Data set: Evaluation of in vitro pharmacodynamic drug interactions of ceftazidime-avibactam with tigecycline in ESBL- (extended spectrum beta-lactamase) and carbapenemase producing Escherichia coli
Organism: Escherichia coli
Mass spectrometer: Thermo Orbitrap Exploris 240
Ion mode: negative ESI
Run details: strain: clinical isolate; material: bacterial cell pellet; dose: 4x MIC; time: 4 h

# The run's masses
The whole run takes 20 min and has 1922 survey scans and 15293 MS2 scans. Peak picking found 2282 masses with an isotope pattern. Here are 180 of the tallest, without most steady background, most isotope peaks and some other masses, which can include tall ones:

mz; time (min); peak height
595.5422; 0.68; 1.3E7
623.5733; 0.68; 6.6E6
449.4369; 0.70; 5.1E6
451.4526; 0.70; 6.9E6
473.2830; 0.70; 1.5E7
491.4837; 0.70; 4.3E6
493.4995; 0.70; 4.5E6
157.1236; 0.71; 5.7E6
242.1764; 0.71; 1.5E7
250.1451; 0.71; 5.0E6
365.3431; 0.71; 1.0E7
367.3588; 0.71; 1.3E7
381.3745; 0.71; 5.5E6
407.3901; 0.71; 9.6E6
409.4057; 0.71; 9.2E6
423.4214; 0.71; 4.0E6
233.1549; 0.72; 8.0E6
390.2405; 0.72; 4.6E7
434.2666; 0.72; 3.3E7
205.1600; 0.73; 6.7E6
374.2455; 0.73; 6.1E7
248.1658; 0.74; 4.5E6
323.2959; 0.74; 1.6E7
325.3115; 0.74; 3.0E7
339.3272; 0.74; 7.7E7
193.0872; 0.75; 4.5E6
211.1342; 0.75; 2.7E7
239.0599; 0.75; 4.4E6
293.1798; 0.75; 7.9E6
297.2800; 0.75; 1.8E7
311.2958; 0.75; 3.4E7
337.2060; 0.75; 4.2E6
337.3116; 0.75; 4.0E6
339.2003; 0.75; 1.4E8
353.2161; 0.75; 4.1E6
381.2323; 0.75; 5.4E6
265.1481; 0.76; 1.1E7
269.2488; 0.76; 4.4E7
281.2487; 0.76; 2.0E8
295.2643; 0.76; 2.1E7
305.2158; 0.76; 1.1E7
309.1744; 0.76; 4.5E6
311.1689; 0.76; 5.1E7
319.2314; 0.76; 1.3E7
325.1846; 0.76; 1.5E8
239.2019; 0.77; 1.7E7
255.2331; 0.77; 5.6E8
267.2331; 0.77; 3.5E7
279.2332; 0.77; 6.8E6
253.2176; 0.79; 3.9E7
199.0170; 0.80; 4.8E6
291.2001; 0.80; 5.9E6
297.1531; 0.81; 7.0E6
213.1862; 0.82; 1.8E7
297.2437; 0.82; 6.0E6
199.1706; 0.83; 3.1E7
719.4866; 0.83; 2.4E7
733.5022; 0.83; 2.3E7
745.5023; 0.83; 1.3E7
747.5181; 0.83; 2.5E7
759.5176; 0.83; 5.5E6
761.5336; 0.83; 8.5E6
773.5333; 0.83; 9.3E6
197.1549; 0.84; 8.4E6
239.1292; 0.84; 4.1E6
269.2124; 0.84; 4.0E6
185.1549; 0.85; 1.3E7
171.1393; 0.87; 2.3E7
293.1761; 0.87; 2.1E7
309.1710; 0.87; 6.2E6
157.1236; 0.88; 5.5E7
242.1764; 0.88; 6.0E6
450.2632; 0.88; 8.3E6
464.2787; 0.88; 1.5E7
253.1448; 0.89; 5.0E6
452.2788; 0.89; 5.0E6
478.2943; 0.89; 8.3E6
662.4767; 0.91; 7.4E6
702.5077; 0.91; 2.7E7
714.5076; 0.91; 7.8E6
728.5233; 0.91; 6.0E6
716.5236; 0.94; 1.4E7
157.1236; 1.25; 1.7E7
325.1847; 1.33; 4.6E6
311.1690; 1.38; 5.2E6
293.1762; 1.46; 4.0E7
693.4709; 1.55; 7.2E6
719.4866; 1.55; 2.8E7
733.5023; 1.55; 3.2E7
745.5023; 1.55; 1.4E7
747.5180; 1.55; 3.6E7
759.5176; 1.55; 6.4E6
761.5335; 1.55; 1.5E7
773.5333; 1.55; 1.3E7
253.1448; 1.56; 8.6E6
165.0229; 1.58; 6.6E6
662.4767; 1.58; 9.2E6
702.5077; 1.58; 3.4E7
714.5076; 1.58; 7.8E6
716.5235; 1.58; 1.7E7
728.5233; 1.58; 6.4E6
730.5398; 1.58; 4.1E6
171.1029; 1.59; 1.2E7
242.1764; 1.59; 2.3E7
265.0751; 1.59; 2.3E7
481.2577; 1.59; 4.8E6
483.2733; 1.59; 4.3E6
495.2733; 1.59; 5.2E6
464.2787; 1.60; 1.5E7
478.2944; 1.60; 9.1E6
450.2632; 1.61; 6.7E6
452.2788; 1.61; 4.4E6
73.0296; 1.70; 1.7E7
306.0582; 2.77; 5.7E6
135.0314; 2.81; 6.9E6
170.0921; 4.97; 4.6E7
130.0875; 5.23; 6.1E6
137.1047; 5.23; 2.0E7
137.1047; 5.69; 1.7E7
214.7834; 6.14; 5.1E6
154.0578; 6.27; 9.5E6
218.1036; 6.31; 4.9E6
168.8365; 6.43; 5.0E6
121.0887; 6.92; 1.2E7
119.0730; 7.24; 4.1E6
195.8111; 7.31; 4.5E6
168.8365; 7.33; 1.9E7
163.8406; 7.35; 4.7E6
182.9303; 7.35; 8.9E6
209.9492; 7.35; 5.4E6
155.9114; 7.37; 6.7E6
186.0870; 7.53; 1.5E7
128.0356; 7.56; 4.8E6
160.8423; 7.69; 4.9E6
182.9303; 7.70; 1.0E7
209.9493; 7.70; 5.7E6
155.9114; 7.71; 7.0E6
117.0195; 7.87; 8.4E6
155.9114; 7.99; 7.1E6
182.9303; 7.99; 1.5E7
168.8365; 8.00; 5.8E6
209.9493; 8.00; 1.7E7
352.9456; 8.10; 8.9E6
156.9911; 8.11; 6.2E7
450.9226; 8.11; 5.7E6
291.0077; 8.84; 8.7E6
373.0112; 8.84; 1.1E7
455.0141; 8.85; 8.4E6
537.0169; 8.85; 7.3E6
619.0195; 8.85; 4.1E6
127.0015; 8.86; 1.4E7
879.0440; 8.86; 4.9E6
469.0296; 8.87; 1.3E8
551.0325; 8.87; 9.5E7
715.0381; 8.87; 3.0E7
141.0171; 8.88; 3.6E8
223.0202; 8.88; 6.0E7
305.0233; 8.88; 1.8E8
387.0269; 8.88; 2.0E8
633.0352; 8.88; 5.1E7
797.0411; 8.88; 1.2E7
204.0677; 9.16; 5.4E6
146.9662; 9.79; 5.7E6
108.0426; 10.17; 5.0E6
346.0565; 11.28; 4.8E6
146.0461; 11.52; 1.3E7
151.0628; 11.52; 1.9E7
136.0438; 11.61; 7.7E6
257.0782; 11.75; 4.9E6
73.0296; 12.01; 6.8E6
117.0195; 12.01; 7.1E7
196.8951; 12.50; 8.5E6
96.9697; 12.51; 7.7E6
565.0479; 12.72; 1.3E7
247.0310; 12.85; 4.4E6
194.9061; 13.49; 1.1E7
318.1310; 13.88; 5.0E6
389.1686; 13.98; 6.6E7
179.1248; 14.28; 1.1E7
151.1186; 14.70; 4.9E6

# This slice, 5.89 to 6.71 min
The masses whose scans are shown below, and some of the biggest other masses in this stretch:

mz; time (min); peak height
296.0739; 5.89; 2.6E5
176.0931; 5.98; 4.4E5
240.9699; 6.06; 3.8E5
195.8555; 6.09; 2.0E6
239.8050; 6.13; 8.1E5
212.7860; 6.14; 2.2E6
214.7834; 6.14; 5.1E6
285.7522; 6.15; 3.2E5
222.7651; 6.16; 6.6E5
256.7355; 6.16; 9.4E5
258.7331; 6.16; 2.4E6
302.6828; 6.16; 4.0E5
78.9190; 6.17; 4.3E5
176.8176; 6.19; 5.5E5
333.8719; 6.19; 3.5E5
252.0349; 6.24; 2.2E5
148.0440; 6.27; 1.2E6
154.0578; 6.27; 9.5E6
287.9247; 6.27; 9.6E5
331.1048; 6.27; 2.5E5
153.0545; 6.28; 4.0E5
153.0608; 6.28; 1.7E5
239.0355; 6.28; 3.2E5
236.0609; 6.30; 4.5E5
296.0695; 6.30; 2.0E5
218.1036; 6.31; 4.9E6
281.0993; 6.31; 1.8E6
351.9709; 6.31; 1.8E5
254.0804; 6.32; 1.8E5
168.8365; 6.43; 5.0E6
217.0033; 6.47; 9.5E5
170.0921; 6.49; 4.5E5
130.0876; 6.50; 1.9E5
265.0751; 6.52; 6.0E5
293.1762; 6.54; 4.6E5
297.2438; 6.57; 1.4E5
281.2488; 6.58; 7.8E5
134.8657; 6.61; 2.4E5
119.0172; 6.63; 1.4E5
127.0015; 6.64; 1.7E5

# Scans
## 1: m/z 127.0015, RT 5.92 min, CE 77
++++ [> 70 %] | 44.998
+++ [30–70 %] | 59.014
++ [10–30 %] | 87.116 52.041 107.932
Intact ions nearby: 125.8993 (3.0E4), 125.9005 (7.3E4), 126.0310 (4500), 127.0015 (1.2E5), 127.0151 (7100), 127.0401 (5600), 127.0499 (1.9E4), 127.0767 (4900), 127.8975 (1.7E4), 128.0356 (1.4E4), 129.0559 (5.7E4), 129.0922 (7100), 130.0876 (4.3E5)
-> Reads as salt cluster ion (C3H4O4Na-). (p = 0.97)

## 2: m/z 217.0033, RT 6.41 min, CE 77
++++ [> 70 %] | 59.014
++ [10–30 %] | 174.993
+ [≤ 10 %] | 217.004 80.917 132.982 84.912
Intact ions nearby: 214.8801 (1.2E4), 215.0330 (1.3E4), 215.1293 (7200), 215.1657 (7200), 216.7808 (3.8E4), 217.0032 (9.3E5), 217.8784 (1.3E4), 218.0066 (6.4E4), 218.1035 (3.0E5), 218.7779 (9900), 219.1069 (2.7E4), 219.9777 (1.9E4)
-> Mass differences fit C2H2O to 174.993. Ranked ion formulas (unconfirmed): C4H11O6P2-, score 0.28; C5H5N4O4S-, score 0.08.

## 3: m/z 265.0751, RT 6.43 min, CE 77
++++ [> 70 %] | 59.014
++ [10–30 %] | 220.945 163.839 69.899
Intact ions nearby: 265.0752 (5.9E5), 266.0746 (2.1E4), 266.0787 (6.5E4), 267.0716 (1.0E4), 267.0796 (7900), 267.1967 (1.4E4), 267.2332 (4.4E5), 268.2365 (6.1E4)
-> Ion C10H17O6S-, likely [M-H]- of C10H18O6S; structure open. This scan alone may not settle the call. (p = 0.73).
Peak assignments: 59.014: C2H3O2-

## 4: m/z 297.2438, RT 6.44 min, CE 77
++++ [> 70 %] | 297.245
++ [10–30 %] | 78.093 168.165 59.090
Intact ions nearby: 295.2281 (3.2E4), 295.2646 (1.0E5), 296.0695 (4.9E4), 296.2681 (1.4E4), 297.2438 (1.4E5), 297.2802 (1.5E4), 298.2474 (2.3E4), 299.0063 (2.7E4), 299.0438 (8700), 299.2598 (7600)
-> Ion formula C18H33O3-; adduct and structure open.

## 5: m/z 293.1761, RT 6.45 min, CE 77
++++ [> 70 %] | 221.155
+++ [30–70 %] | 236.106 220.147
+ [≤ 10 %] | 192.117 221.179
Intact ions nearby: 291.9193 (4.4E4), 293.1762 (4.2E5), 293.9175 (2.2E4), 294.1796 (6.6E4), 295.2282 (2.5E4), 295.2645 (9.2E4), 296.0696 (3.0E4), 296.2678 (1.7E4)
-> Ranked ion formulas (unconfirmed): C17H25O4-, score 0.87. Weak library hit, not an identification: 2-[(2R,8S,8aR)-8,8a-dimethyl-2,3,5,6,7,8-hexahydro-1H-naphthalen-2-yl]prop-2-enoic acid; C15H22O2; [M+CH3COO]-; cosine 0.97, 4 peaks.

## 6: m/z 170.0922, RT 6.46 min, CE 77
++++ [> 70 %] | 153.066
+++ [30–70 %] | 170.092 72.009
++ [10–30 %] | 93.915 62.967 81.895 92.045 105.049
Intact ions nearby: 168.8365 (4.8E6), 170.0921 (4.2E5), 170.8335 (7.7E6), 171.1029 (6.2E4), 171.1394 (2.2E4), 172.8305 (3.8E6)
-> Mass differences fit NH3 to 153.066, C6H6 to 92.045.

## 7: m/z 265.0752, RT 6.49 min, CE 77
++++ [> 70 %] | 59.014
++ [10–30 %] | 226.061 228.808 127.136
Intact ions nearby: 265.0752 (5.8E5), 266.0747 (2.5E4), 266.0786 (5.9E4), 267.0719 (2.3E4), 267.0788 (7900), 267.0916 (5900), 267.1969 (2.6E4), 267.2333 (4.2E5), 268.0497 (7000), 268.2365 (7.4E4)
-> Best ion formula, uncertain: C10H17O6S-. (p = 0.62).
Peak assignments: 59.014: C2H3O2-

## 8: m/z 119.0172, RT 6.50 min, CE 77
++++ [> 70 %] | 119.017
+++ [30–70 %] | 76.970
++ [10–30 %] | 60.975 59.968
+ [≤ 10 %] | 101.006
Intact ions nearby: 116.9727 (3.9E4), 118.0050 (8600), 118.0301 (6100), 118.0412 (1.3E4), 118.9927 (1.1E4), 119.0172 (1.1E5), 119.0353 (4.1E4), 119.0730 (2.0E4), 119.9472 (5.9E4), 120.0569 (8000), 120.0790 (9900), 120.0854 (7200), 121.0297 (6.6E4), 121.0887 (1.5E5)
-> Best ion formula, uncertain: C4H7O2S-. (p = 0.51). Class: Sulfonyls.
Peak assignments: 60.975: CHOS- loss of C3H6O; 76.970: CHO2S- loss of C3H6; 101.006: C4H5OS- loss of H2O; 119.017: C4H7O2S- (precursor)

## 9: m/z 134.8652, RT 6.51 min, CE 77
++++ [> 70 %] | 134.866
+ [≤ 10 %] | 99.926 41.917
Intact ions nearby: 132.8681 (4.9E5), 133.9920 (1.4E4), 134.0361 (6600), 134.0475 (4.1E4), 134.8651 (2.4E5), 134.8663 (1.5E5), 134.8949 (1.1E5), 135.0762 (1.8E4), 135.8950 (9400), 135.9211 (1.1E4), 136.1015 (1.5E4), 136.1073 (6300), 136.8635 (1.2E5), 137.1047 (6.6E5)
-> Reads as inorganic or metal-containing ion. This scan alone may not settle the call. (p = 0.78) The spectrum may be mixed.

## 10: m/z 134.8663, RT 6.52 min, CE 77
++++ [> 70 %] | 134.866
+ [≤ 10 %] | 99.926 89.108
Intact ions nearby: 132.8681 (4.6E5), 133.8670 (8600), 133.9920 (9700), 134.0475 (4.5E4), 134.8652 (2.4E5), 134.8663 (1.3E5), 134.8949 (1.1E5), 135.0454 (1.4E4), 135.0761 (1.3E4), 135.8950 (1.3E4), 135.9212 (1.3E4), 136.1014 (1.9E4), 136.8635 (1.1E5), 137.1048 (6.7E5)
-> Reads as inorganic or metal-containing ion. This scan alone may not settle the call. (p = 0.78) The spectrum may be mixed.

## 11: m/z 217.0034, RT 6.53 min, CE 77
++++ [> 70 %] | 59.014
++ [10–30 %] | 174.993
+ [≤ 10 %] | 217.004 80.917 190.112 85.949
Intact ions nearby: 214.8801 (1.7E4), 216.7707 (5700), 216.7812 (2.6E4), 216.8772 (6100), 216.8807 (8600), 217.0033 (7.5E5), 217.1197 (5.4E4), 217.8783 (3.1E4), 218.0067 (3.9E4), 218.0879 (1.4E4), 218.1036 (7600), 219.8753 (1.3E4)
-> Mass differences fit C2H2O to 174.993. Ranked ion formulas (unconfirmed): C4H11O6P2-, score 0.35.

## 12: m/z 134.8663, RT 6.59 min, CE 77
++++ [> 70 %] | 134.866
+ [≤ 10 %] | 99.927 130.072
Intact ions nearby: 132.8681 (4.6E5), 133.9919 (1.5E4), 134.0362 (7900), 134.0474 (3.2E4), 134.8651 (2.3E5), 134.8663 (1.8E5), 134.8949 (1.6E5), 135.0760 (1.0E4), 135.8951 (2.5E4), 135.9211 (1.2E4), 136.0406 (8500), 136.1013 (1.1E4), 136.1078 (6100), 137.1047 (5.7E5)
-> Reads as inorganic or metal-containing ion. This scan alone may not settle the call. (p = 0.78) The spectrum may be mixed.

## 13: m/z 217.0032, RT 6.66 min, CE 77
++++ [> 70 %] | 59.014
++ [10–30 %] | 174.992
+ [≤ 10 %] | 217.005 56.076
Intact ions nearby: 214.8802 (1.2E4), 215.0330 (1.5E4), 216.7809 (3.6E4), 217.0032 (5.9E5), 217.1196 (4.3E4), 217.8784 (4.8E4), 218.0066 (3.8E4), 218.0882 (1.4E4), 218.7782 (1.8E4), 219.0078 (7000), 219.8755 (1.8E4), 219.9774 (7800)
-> Ion C4H9O8S-, likely [M+HCOO]- of C3H8O6S; structure open. This ion alone may not settle the call. (p = 0.73).
Peak assignments: 59.014: C2H3O2-; 174.992: C2H7O7S- loss of C2H2O; 217.005: C4H9O8S- (precursor)

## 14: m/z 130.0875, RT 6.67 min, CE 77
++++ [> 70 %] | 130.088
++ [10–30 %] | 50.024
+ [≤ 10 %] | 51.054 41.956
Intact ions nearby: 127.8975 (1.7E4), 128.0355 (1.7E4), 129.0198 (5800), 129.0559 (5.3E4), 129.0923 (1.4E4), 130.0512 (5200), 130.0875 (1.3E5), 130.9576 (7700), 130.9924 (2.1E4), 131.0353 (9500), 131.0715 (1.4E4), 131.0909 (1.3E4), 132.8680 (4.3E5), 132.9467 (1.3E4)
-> Ion formula C6H12NO2-; adduct and structure open. This scan alone may not settle the call.

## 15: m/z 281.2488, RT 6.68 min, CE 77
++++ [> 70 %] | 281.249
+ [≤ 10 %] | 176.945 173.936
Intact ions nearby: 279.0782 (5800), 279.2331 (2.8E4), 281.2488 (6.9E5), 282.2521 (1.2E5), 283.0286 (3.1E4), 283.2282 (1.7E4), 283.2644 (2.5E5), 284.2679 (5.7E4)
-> Best ion formula, uncertain: C18H33O2-. This scan alone may not settle the call.

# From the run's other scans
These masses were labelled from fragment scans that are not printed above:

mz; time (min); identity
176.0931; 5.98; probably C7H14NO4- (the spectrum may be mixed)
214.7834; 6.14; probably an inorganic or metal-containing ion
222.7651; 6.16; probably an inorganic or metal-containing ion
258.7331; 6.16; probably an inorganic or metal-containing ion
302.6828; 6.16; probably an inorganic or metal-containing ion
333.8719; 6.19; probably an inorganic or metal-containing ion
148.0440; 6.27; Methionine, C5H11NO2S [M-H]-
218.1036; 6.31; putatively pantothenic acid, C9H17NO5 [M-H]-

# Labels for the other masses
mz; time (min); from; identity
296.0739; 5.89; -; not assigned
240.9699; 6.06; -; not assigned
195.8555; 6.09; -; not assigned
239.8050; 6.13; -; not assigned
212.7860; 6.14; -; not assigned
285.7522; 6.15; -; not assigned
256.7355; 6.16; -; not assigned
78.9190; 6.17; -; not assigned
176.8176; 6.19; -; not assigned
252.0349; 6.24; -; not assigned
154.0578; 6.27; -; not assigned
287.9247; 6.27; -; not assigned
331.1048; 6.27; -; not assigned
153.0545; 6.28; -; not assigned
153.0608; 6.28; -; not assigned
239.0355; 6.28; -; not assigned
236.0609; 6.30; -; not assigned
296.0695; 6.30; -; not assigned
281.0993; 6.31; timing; probably [M+NO3]- of the molecule that gives 218.1036 (putatively pantothenic acid)
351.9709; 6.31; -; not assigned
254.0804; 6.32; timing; probably [M+Cl]- of the molecule that gives 218.1036 (putatively pantothenic acid)
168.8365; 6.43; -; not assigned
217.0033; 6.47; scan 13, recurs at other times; probably C3H8O6S [M+HCOO]- (perhaps background, or a peak's tail)
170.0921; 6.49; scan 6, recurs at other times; not assigned (perhaps background, or a peak's tail)
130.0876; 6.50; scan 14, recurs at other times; probably C6H12NO2- (perhaps background, or a peak's tail)
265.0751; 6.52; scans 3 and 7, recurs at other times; probably C10H18O6S [M-H]- (perhaps background, or a peak's tail)
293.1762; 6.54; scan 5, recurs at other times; not assigned (perhaps background, or a peak's tail)
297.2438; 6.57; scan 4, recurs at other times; probably C18H33O3- (perhaps background, or a peak's tail)
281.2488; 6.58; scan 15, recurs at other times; tentatively C18H33O2- (perhaps background, or a peak's tail)
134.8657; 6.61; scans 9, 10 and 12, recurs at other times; probably an inorganic or metal-containing ion (perhaps background, or a peak's tail)
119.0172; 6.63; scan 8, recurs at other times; tentatively C4H7O2S- (perhaps background, or a peak's tail)
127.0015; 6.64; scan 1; probably a salt cluster ion

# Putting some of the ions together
- At 6.31 min, 3 masses probably come from one molecule, putatively pantothenic acid (C9H17NO5): 218.1036 [M-H]-, 254.0804 [M+Cl]- and 281.0993 [M+NO3]-.